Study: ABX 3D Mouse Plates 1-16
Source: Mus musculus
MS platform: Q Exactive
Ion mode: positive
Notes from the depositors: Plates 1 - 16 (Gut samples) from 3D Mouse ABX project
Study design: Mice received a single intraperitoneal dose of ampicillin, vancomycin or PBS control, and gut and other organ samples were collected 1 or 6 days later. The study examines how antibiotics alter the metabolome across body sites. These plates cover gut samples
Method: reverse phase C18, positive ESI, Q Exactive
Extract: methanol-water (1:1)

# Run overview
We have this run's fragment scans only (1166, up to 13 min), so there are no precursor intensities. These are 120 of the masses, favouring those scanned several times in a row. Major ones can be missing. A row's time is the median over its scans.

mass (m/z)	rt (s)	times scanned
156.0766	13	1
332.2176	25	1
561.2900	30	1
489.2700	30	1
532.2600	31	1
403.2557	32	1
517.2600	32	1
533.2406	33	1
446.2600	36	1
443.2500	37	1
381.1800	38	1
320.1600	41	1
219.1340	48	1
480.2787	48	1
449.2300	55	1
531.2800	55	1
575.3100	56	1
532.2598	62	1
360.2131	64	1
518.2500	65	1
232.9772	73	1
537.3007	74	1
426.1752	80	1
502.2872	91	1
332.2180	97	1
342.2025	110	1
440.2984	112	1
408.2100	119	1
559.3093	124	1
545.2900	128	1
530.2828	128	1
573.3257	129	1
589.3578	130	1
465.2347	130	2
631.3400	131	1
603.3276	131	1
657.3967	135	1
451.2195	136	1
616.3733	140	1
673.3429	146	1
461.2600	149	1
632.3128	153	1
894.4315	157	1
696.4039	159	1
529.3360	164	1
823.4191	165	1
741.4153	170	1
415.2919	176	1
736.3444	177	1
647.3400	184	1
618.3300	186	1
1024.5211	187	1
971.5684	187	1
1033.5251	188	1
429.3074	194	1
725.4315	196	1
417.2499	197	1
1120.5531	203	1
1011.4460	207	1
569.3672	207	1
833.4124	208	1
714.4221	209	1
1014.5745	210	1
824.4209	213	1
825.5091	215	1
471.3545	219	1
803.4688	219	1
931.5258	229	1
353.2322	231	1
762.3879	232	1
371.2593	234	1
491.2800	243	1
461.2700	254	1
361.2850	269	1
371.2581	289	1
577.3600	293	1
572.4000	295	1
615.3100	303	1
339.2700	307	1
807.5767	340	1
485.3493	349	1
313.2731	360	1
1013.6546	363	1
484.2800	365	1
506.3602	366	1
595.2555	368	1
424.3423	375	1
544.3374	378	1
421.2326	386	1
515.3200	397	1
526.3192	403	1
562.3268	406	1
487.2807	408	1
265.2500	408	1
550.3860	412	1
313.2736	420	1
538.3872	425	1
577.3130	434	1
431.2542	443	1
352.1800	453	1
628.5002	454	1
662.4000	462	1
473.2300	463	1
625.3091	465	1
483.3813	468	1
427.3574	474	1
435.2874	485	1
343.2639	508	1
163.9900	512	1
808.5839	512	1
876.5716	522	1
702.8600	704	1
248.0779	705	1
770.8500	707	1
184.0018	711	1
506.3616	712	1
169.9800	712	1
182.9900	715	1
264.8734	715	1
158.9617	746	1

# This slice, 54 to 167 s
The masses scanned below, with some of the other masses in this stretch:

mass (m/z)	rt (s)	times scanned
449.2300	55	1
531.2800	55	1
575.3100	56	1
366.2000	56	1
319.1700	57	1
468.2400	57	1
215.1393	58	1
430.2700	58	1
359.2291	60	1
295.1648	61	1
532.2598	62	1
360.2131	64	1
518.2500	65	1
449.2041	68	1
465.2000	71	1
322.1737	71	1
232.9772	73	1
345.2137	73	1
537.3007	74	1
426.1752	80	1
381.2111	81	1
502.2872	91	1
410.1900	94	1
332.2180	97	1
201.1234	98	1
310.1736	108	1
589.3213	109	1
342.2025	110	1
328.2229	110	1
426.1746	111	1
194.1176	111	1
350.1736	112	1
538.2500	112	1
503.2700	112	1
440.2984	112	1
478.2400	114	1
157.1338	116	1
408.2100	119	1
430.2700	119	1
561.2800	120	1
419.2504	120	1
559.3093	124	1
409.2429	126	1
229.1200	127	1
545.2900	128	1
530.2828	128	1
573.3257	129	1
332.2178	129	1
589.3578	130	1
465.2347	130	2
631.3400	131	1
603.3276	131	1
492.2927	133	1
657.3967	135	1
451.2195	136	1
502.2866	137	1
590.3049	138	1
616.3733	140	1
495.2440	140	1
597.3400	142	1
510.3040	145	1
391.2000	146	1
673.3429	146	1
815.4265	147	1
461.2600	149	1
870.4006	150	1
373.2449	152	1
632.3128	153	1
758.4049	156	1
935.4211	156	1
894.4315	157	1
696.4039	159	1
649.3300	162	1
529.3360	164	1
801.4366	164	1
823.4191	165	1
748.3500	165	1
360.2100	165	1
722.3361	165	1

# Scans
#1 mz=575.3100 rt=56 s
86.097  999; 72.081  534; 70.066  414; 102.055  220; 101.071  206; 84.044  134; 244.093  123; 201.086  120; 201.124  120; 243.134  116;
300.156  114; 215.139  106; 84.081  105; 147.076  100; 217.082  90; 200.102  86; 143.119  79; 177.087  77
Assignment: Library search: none. No formula scored well. Fragments with one fitting formula: 147.076 C5H11N2O3+, 143.119 C7H15N2O+, 102.055 C4H8NO2+, 101.071 C4H9N2O+, 86.097 C5H12N+, 84.081 C5H10N+, 84.044 C4H6NO+, 72.081 C4H10N+, 70.066 C4H8N+. Possible markers: 86.097 (leucine or isoleucine immonium), 70.066 (proline immonium).

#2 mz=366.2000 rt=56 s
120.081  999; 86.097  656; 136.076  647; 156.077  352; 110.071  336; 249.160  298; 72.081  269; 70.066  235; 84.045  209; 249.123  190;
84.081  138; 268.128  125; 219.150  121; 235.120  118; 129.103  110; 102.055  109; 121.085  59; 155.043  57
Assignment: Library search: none. No formula scored well. Fragments with one fitting formula: 156.077 C6H10N3O2+, 136.076 C8H10NO+, 120.081 C8H10N+, 110.071 C5H8N3+, 102.055 C4H8NO2+, 86.097 C5H12N+, 84.081 C5H10N+, 84.045 C4H6NO+, 72.081 C4H10N+, 70.066 C4H8N+. Possible markers: 136.076 (tyrosine immonium), 120.081 (phenylalanine immonium), 110.071 (histidine immonium).

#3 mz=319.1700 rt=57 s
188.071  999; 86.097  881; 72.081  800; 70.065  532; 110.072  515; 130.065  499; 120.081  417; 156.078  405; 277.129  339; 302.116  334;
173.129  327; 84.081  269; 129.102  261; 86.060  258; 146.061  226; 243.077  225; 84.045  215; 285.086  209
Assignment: Best ion formula, uncertain: C13H24N3O6+. The selected precursor is its M+1 isotope peak.

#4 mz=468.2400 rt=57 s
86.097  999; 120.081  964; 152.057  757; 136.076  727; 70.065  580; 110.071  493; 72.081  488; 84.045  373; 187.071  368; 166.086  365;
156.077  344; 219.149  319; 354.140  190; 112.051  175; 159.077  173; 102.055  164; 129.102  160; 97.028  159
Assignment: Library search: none. No formula scored well. Fragments with one fitting formula: 159.077 C6H11N2O3+, 156.077 C6H10N3O2+, 136.076 C8H10NO+, 120.081 C8H10N+, 112.051 C4H6N3O+, 110.071 C5H8N3+, 102.055 C4H8NO2+, 97.028 C5H5O2+, 86.097 C5H12N+, 84.045 C4H6NO+, 72.081 C4H10N+, 70.065 C4H8N+. Possible markers: 136.076 (tyrosine immonium), 120.081 (phenylalanine immonium), 110.071 (histidine immonium).

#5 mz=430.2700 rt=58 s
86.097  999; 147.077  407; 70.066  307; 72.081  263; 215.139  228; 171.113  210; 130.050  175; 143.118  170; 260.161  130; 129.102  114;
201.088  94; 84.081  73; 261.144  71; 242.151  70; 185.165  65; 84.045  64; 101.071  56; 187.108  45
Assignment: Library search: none. Ranked ion formulas (unconfirmed): C24H36N3O4+ 0.61. If right, neutral C24H35N3O4, [M+H]+. Assuming C24H36N3O4+: fragments: 260.161 C11H22N3O4+, 242.151 C11H20N3O3+, 215.139 C10H19N2O3+, 201.088 C8H13N2O4+, 187.108 C8H15N2O3+, 185.165 C10H21N2O+, 171.113 C8H15N2O2+, 147.077 C5H11N2O3+, 143.118 C7H15N2O+, 130.050 C5H8NO3+, 101.071 C4H9N2O+, 86.097 C5H12N+, 84.081 C5H10N+, 84.045 C4H6NO+, 72.081 C4H10N+, 70.066 C4H8N+.

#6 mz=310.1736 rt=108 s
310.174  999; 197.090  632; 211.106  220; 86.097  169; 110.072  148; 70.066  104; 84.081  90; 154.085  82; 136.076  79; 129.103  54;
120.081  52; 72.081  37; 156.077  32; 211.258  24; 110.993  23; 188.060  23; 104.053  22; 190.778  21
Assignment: Likely formula C13H25N3O4 ([M+Na]+, ion C13H25N3NaO4+).
Fragment ions: 70.066 C4H8N+; 72.081 C4H10N+; 84.081 C5H10N+; 86.097 C5H12N+; 110.072 C5H8N3+; 120.081 C8H10N+; 136.076 C8H10NO+; 154.085 C6H13NNaO2+ (C7H12N2O2 lost); 156.077 C6H10N3O2+ (C7H15NaO2 lost); 197.090 C7H14N2NaO3+ (C6H11NO lost); 211.106 C8H16N2NaO3+ (C5H9NO lost); 310.174 precursor

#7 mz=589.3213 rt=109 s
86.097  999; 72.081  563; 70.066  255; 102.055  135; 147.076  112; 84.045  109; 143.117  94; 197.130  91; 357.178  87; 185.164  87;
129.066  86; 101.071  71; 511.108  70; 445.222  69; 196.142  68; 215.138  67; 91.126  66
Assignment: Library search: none. No formula scored well. Fragments with one fitting formula: 147.076 C5H11N2O3+, 129.066 C5H9N2O2+, 102.055 C4H8NO2+, 101.071 C4H9N2O+, 86.097 C5H12N+, 84.045 C4H6NO+, 72.081 C4H10N+, 70.066 C4H8N+. Possible markers: 86.097 (leucine or isoleucine immonium), 70.066 (proline immonium).

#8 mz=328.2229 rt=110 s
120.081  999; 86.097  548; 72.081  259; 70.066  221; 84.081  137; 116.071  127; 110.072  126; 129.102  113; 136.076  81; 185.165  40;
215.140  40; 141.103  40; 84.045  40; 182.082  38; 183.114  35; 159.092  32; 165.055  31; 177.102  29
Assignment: Likely formula C16H29N3O4 ([M+H]+, ion C16H30N3O4+).
Chance of each structure for C16H29N3O4 [M+H]+: Val-Ile-Pro, CCC(C)C(NC(=O)C(N)C(C)C)C(=O)N1CCCC1C(=O)O: 15%; Val-Leu-Pro, CC(C)CC(NC(=O)C(N)C(C)C)C(=O)N1CCCC1C(=O)O: 14%; Leu-Val-Pro, CC(C)CC(N)C(=O)NC(C(=O)N1CCCC1C(=O)O)C(C)C: 8%; Ile-Val-Pro, CCC(C)C(N)C(=O)NC(C(=O)N1CCCC1C(=O)O)C(C)C: 5%; something else: 58%
Fragment ions: 70.066 C4H8N+; 72.081 C4H10N+; 84.081 C5H10N+; 86.097 C5H12N+; 110.072 C5H8N3+; 116.071 C5H10NO2+; 120.081 C8H10N+; 136.076 C8H10NO+ (C8H20N2O3 lost); 185.165 C10H21N2O+ (C6H9NO3 lost)

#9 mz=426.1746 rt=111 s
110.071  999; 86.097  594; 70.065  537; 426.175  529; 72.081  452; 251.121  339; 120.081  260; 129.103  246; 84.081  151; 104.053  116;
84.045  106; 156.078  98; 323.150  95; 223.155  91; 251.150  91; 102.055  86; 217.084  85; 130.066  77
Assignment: Likely formula C19H25N5O5 ([M+Na]+, ion C19H25N5NaO5+). Likely class: Polypeptides. A better scan would help confirm this.
Chance of each structure for C19H25N5O5 [M+Na]+: CC(N)C(=O)NC(C)C(=O)NC(Cc1c[nH]c2ccccc12)C(=O)NCC(=O)O (in silico): 17%; something else: 83%
Fragment ions: 70.065 C4H8N+; 72.081 C4H10N+; 84.045 C4H6NO+; 84.081 C5H10N+; 86.097 C5H12N+; 102.055 C4H8NO2+; 110.071 C5H8N3+; 120.081 C8H10N+; 130.066 C9H8N+; 217.084 C11H14NaO3+; 251.150 C12H19N4O2+ (C7H6NNaO3 lost); 323.150 C18H19N4O2+; 426.175 precursor

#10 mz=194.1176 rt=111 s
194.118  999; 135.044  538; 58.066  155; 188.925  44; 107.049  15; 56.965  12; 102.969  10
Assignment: Tentatively (4-carboxyphenyl)methyl-trimethylazanium, C[N+](C)(C)Cc1ccc(C(=O)O)cc1 (C11H16NO2, [M]+).
Chance of each structure for C11H16NO2 [M]+: (4-carboxyphenyl)methyl-trimethylazanium, C[N+](C)(C)Cc1ccc(C(=O)O)cc1: 58%; (3-carboxyphenyl)methyl-trimethylazanium, C[N+](C)(C)Cc1cccc(C(=O)O)c1: 6%; something else: 36%
Fragment ions: 58.066 C3H8N+ (C8H8O2 lost); 135.044 C8H7O2+ (C3H9N lost); 194.118 precursor

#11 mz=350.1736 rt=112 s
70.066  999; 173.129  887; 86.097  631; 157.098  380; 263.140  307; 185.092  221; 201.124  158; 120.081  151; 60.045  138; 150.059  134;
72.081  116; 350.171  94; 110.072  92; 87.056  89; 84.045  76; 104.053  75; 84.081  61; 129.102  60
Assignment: Likely formula C14H27N3O5S ([M+H]+, ion C14H28N3O5S+).
Fragment ions: 60.045 C2H6NO+; 70.066 C4H8N+; 72.081 C4H10N+; 84.045 C4H6NO+; 84.081 C5H10N+; 86.097 C5H12N+; 87.056 C3H7N2O+; 104.053 C4H10NS+; 110.072 C5H8N3+; 120.081 C8H10N+; 150.059 C5H12NO2S+; 157.098 C7H13N2O2+ (C7H15NO3S lost); 173.129 C8H17N2O2+ (C6H11NO3S lost); 185.092 C8H13N2O3+ (C6H15NO2S lost); 201.124 C9H17N2O3+ (C5H11NO2S lost); 263.140 C14H19N2O3+; 350.171 precursor

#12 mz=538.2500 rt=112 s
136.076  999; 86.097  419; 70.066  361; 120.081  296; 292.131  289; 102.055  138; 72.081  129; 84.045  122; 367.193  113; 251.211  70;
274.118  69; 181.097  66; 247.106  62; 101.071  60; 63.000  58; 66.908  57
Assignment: Likely formula C24H35N5O9 ([M+H]+, ion C24H36N5O9+). A better scan would help confirm this.
Chance of each structure for C24H35N5O9 [M+H]+: CC(C)CC(NC(=O)C(CCC(=O)O)NC(=O)C(CC(N)=O)NC(=O)C(N)Cc1ccc(O)cc1)C(=O)O (in silico): 5%; CCC(C)C(NC(=O)C(CCC(=O)O)NC(=O)C(CC(N)=O)NC(=O)C(N)Cc1ccc(O)cc1)C(=O)O (in silico): 5%; something else: 90%
Fragment ions: 70.066 C4H8N+; 72.081 C4H10N+; 84.045 C4H6NO+; 86.097 C5H12N+; 101.071 C4H9N2O+; 102.055 C4H8NO2+; 120.081 C8H10N+; 136.076 C8H10NO+; 181.097 C9H13N2O2+; 292.131 C16H20O5+•

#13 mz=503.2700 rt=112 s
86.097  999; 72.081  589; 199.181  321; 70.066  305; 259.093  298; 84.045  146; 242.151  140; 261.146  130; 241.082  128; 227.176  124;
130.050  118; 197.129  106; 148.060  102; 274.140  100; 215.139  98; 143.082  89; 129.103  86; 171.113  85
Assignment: Best ion formula, uncertain: C22H39N4O9+.
Chance of each structure for C22H38N4O9 [M+H]+: CC(C)CC(N)C(=O)NC(CC(C)C)C(=O)NC(CCC(=O)O)C(=O)NC(CCC(=O)O)C(=O)O (in silico): 14%; something else: 86%
Fragment ions: 70.066 C4H8N+; 72.081 C4H10N+; 84.045 C4H6NO+; 86.097 C5H12N+; 130.050 C5H8NO3+; 143.082 C6H11N2O2+; 148.060 C5H10NO4+; 171.113 C8H15N2O2+; 197.129 C10H17N2O2+; 199.181 C11H23N2O+; 215.139 C10H19N2O3+; 227.176 C12H23N2O2+; 241.082 C10H13N2O5+; 242.151 C11H20N3O3+; 259.093 C10H15N2O6+; 261.146 C11H21N2O5+; 274.140 C11H20N3O5+

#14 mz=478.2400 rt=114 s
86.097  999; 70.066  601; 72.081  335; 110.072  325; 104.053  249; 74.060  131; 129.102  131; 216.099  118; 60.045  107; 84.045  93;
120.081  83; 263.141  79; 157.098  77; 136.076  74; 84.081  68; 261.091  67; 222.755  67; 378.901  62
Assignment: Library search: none. Ranked ion formulas (unconfirmed): C20H36N3O10+ 0.27. Fragments with one fitting formula: 157.098 C7H13N2O2+, 136.076 C8H10NO+, 120.081 C8H10N+, 110.072 C5H8N3+, 86.097 C5H12N+, 84.081 C5H10N+, 84.045 C4H6NO+, 74.060 C3H8NO+, 72.081 C4H10N+, 70.066 C4H8N+, 60.045 C2H6NO+. Possible markers: 110.072 (histidine immonium), 86.097 (leucine or isoleucine immonium), 70.066 (proline immonium).

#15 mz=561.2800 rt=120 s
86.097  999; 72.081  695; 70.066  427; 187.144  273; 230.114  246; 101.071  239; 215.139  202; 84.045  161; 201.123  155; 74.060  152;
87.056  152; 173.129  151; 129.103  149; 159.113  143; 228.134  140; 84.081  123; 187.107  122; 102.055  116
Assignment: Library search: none. No formula scored well. Fragments with one fitting formula: 173.129 C8H17N2O2+, 159.113 C7H15N2O2+, 102.055 C4H8NO2+, 101.071 C4H9N2O+, 87.056 C3H7N2O+, 86.097 C5H12N+, 84.081 C5H10N+, 84.045 C4H6NO+, 74.060 C3H8NO+, 72.081 C4H10N+, 70.066 C4H8N+. Possible markers: 86.097 (leucine or isoleucine immonium), 84.045 (glutamate or glutamine fragment), 70.066 (proline immonium).

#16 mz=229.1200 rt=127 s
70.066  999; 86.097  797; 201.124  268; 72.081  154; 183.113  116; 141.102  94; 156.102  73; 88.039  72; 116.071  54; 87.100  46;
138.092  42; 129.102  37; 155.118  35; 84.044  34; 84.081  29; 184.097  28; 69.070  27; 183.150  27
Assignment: Best ion formula, uncertain: C11H13N6+. May be an in-source fragment.

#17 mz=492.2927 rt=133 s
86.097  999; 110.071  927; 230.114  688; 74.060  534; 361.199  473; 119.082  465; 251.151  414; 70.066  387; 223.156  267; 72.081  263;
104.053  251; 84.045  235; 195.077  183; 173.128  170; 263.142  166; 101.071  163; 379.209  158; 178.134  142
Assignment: Best ion formula, uncertain: C23H38N7O5+. This ion alone may not settle the call.
Fragment ions: 70.066 C4H8N+; 72.081 C4H10N+; 74.060 C3H8NO+; 84.045 C4H6NO+; 86.097 C5H12N+; 101.071 C4H9N2O+; 110.071 C5H8N3+; 119.082 C4H11N2O2+; 173.128 C8H17N2O2+; 178.134 C10H16N3+; 195.077 C9H11N2O3+; 223.156 C11H19N4O+; 230.114 C9H16N3O4+; 251.151 C12H19N4O2+; 361.199 C17H25N6O3+ (C6H13NO2 lost); 379.209 C17H27N6O4+ (C6H11NO lost)

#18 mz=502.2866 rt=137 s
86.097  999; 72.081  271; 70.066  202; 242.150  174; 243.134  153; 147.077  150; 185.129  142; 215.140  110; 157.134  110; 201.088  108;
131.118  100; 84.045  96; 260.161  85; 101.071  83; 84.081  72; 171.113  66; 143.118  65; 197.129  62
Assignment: Best ion formula, uncertain: C22H40N5O8+.
Fragment ions: 70.066 C4H8N+; 72.081 C4H10N+; 84.045 C4H6NO+; 84.081 C5H10N+; 86.097 C5H12N+; 101.071 C4H9N2O+; 131.118 C6H15N2O+; 143.118 C7H15N2O+; 147.077 C5H11N2O3+; 157.134 C8H17N2O+; 171.113 C8H15N2O2+; 185.129 C9H17N2O2+; 197.129 C10H17N2O2+; 201.088 C8H13N2O4+; 215.140 C10H19N2O3+; 242.150 C11H20N3O3+; 243.134 C11H19N2O4+; 260.161 C11H22N3O4+

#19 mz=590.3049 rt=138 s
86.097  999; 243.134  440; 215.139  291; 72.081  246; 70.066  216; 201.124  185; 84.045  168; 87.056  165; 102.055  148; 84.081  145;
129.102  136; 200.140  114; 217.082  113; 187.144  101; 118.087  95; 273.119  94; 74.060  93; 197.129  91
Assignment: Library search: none. No formula scored well. Fragments with one fitting formula: 118.087 C5H12NO2+, 102.055 C4H8NO2+, 87.056 C3H7N2O+, 86.097 C5H12N+, 84.081 C5H10N+, 84.045 C4H6NO+, 74.060 C3H8NO+, 72.081 C4H10N+, 70.066 C4H8N+. Possible markers: 86.097 (leucine or isoleucine immonium), 84.045 (glutamate or glutamine fragment), 70.066 (proline immonium).

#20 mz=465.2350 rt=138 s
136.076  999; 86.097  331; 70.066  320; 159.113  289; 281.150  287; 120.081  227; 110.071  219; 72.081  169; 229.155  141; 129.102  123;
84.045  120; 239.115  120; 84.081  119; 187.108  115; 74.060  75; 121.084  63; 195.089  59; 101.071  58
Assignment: Best ion formula, uncertain: C22H33N4O7+.
Fragment ions: 70.066 C4H8N+; 72.081 C4H10N+; 74.060 C3H8NO+; 84.045 C4H6NO+; 84.081 C5H10N+; 86.097 C5H12N+; 101.071 C4H9N2O+; 110.071 C5H8N3+; 120.081 C8H10N+; 136.076 C8H10NO+; 159.113 C7H15N2O2+; 187.108 C8H15N2O3+; 195.089 C8H11N4O2+; 229.155 C11H21N2O3+; 239.115 C10H15N4O3+; 281.150 C14H21N2O4+ (C8H12N2O3 lost)

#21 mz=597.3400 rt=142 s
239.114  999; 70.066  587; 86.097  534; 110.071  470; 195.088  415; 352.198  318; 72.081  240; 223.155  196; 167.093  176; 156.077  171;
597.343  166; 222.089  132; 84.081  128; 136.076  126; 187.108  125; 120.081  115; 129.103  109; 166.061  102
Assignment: Best ion formula, uncertain: C31H45N6O6+.
Fragment ions: 70.066 C4H8N+; 72.081 C4H10N+; 84.081 C5H10N+; 86.097 C5H12N+; 110.071 C5H8N3+; 120.081 C8H10N+; 136.076 C8H10NO+; 156.077 C6H10N3O2+; 166.061 C7H8N3O2+; 167.093 C7H11N4O+; 187.108 C8H15N2O3+; 195.088 C8H11N4O2+; 222.089 C12H14O4+•; 239.114 C10H15N4O3+; 352.198 C16H26N5O4+; 597.343 precursor

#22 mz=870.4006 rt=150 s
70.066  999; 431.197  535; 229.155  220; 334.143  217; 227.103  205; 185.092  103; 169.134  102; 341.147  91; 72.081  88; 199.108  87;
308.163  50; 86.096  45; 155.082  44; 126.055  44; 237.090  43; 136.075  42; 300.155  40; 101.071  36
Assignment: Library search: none. No formula scored well. Fragments with one fitting formula: 169.134 C9H17N2O+, 72.081 C4H10N+, 70.066 C4H8N+. Possible markers: 70.066 (proline immonium).

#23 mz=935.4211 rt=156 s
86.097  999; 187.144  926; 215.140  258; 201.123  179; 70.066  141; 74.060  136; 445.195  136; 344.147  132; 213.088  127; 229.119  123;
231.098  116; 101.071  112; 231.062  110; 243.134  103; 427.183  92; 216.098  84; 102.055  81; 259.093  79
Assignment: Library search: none. No formula scored well. Fragments with one fitting formula: 102.055 C4H8NO2+, 101.071 C4H9N2O+, 86.097 C5H12N+, 74.060 C3H8NO+, 70.066 C4H8N+. Possible markers: 86.097 (leucine or isoleucine immonium).

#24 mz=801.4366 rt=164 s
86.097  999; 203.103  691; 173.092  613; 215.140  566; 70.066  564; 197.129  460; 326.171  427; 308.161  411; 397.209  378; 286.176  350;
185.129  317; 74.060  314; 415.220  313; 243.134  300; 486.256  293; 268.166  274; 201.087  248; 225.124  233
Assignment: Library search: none. No formula scored well. Fragments with one fitting formula: 173.092 C7H13N2O3+, 86.097 C5H12N+, 74.060 C3H8NO+, 70.066 C4H8N+. Possible markers: 86.097 (leucine or isoleucine immonium), 70.066 (proline immonium).

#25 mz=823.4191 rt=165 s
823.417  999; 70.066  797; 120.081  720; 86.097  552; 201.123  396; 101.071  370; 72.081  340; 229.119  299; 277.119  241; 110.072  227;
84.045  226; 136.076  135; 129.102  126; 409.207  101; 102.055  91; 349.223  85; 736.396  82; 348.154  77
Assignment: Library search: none. No formula scored well. Fragments with one fitting formula: 136.076 C8H10NO+, 120.081 C8H10N+, 110.072 C5H8N3+, 102.055 C4H8NO2+, 101.071 C4H9N2O+, 86.097 C5H12N+, 84.045 C4H6NO+, 72.081 C4H10N+, 70.066 C4H8N+. Possible markers: 136.076 (tyrosine immonium), 120.081 (phenylalanine immonium), 110.072 (histidine immonium).

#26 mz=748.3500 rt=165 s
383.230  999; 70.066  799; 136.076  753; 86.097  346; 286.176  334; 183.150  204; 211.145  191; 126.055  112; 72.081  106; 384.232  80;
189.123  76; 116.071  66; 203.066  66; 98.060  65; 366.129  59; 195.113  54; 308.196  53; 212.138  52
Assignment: Best ion formula, uncertain: C34H50N7O12+.
Chance of each structure for C34H49N7O12 [M+H]+: CC(C)CC(NC(=O)C1CCCN1C(=O)C1CCCN1C(=O)C(CC(=O)O)NC(=O)C(CO)NC(=O)C(N)Cc1ccc(O)cc1)C(=O)NCC(=O)O (in silico): 12%; something else: 88%
Fragment ions: 70.066 C4H8N+; 72.081 C4H10N+; 86.097 C5H12N+; 98.060 C5H8NO+; 116.071 C5H10NO2+; 126.055 C6H8NO2+; 136.076 C8H10NO+; 183.150 C10H19N2O+; 189.123 C8H17N2O3+; 195.113 C10H15N2O2+; 203.066 C7H11N2O5+; 211.145 C11H19N2O2+; 286.176 C13H24N3O4+

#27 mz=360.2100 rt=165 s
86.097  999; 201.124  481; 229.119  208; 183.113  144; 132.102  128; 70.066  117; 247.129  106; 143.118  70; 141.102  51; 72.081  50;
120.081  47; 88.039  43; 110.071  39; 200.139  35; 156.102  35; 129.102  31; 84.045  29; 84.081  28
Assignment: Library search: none. No formula scored well. Fragments with one fitting formula: 143.118 C7H15N2O+, 141.102 C7H13N2O+, 132.102 C6H14NO2+, 86.097 C5H12N+, 70.066 C4H8N+. Possible markers: 86.097 (leucine or isoleucine immonium).

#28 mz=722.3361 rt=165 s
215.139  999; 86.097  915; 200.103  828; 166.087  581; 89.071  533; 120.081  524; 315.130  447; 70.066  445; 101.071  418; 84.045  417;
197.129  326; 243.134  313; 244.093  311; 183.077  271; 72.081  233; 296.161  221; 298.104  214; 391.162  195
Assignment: Likely formula C32H47N7O12 ([M+H]+, ion C32H48N7O12+).
Fragment ions: 70.066 C4H8N+; 72.081 C4H10N+; 84.045 C4H6NO+; 86.097 C5H12N+; 89.071 C3H9N2O+; 101.071 C4H9N2O+; 120.081 C8H10N+; 166.087 C9H12NO2+; 183.077 C8H11N2O3+; 197.129 C10H17N2O2+; 200.103 C8H14N3O3+; 215.139 C10H19N2O3+; 243.134 C11H19N2O4+; 244.093 C9H14N3O5+; 296.161 C14H22N3O4+

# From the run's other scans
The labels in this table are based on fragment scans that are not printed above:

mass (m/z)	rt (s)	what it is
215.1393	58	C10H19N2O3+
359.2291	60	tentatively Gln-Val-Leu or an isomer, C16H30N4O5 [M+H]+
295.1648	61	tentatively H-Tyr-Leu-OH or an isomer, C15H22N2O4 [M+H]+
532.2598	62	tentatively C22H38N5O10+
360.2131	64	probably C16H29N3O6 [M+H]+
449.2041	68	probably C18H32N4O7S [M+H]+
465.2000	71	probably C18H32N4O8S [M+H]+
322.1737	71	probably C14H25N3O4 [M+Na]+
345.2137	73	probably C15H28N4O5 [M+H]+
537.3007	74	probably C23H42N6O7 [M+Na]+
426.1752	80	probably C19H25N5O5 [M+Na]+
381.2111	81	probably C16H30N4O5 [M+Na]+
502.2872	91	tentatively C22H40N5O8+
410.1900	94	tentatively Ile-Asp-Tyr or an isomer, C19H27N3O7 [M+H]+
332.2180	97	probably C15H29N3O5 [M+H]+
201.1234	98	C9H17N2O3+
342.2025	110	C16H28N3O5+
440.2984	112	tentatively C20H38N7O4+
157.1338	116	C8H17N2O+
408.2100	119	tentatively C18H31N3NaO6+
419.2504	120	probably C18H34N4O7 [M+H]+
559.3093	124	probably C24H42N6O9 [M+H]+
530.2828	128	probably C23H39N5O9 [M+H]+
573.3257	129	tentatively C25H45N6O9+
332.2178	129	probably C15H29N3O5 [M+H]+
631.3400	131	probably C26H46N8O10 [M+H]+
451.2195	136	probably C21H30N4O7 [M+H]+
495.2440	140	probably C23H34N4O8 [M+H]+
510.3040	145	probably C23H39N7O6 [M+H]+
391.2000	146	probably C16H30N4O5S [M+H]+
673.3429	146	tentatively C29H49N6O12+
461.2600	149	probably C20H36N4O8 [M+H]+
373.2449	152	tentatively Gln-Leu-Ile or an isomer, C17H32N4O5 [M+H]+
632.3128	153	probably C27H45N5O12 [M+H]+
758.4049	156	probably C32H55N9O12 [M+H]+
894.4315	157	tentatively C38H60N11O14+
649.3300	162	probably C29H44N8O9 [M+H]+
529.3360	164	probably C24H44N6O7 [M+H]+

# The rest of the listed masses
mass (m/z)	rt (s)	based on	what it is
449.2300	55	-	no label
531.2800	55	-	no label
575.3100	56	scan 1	no label
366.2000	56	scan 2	no label
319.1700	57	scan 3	perhaps an isotope peak of C13H24N3O6+
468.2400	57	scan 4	no label
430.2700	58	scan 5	no label
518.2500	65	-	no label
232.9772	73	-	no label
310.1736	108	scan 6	probably C13H25N3O4 [M+Na]+
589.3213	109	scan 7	no label
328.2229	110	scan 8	probably C16H29N3O4 [M+H]+
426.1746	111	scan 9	probably C19H25N5O5 [M+Na]+
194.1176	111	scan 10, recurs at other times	tentatively (4-carboxyphenyl)methyl-trimethylazanium, C11H16NO2 [M]+, usually a lab contaminant (perhaps background, or a peak's tail)
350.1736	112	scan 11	probably C14H27N3O5S [M+H]+
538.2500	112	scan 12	probably C24H35N5O9 [M+H]+
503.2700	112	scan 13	tentatively C22H39N4O9+
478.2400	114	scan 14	no label
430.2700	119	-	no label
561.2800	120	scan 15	no label
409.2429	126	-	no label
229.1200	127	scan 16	tentatively C11H13N6+
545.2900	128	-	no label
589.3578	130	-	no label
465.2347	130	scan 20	tentatively C22H33N4O7+
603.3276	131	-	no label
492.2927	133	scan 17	tentatively C23H38N7O5+
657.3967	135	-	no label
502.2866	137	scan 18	tentatively C22H40N5O8+
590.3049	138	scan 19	no label
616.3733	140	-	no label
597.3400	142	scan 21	tentatively C31H45N6O6+
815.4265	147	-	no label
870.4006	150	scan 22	no label
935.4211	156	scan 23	no label
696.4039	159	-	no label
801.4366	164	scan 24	no label
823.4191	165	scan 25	no label
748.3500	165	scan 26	tentatively C34H50N7O12+
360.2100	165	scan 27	no label
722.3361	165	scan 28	probably C32H47N7O12 [M+H]+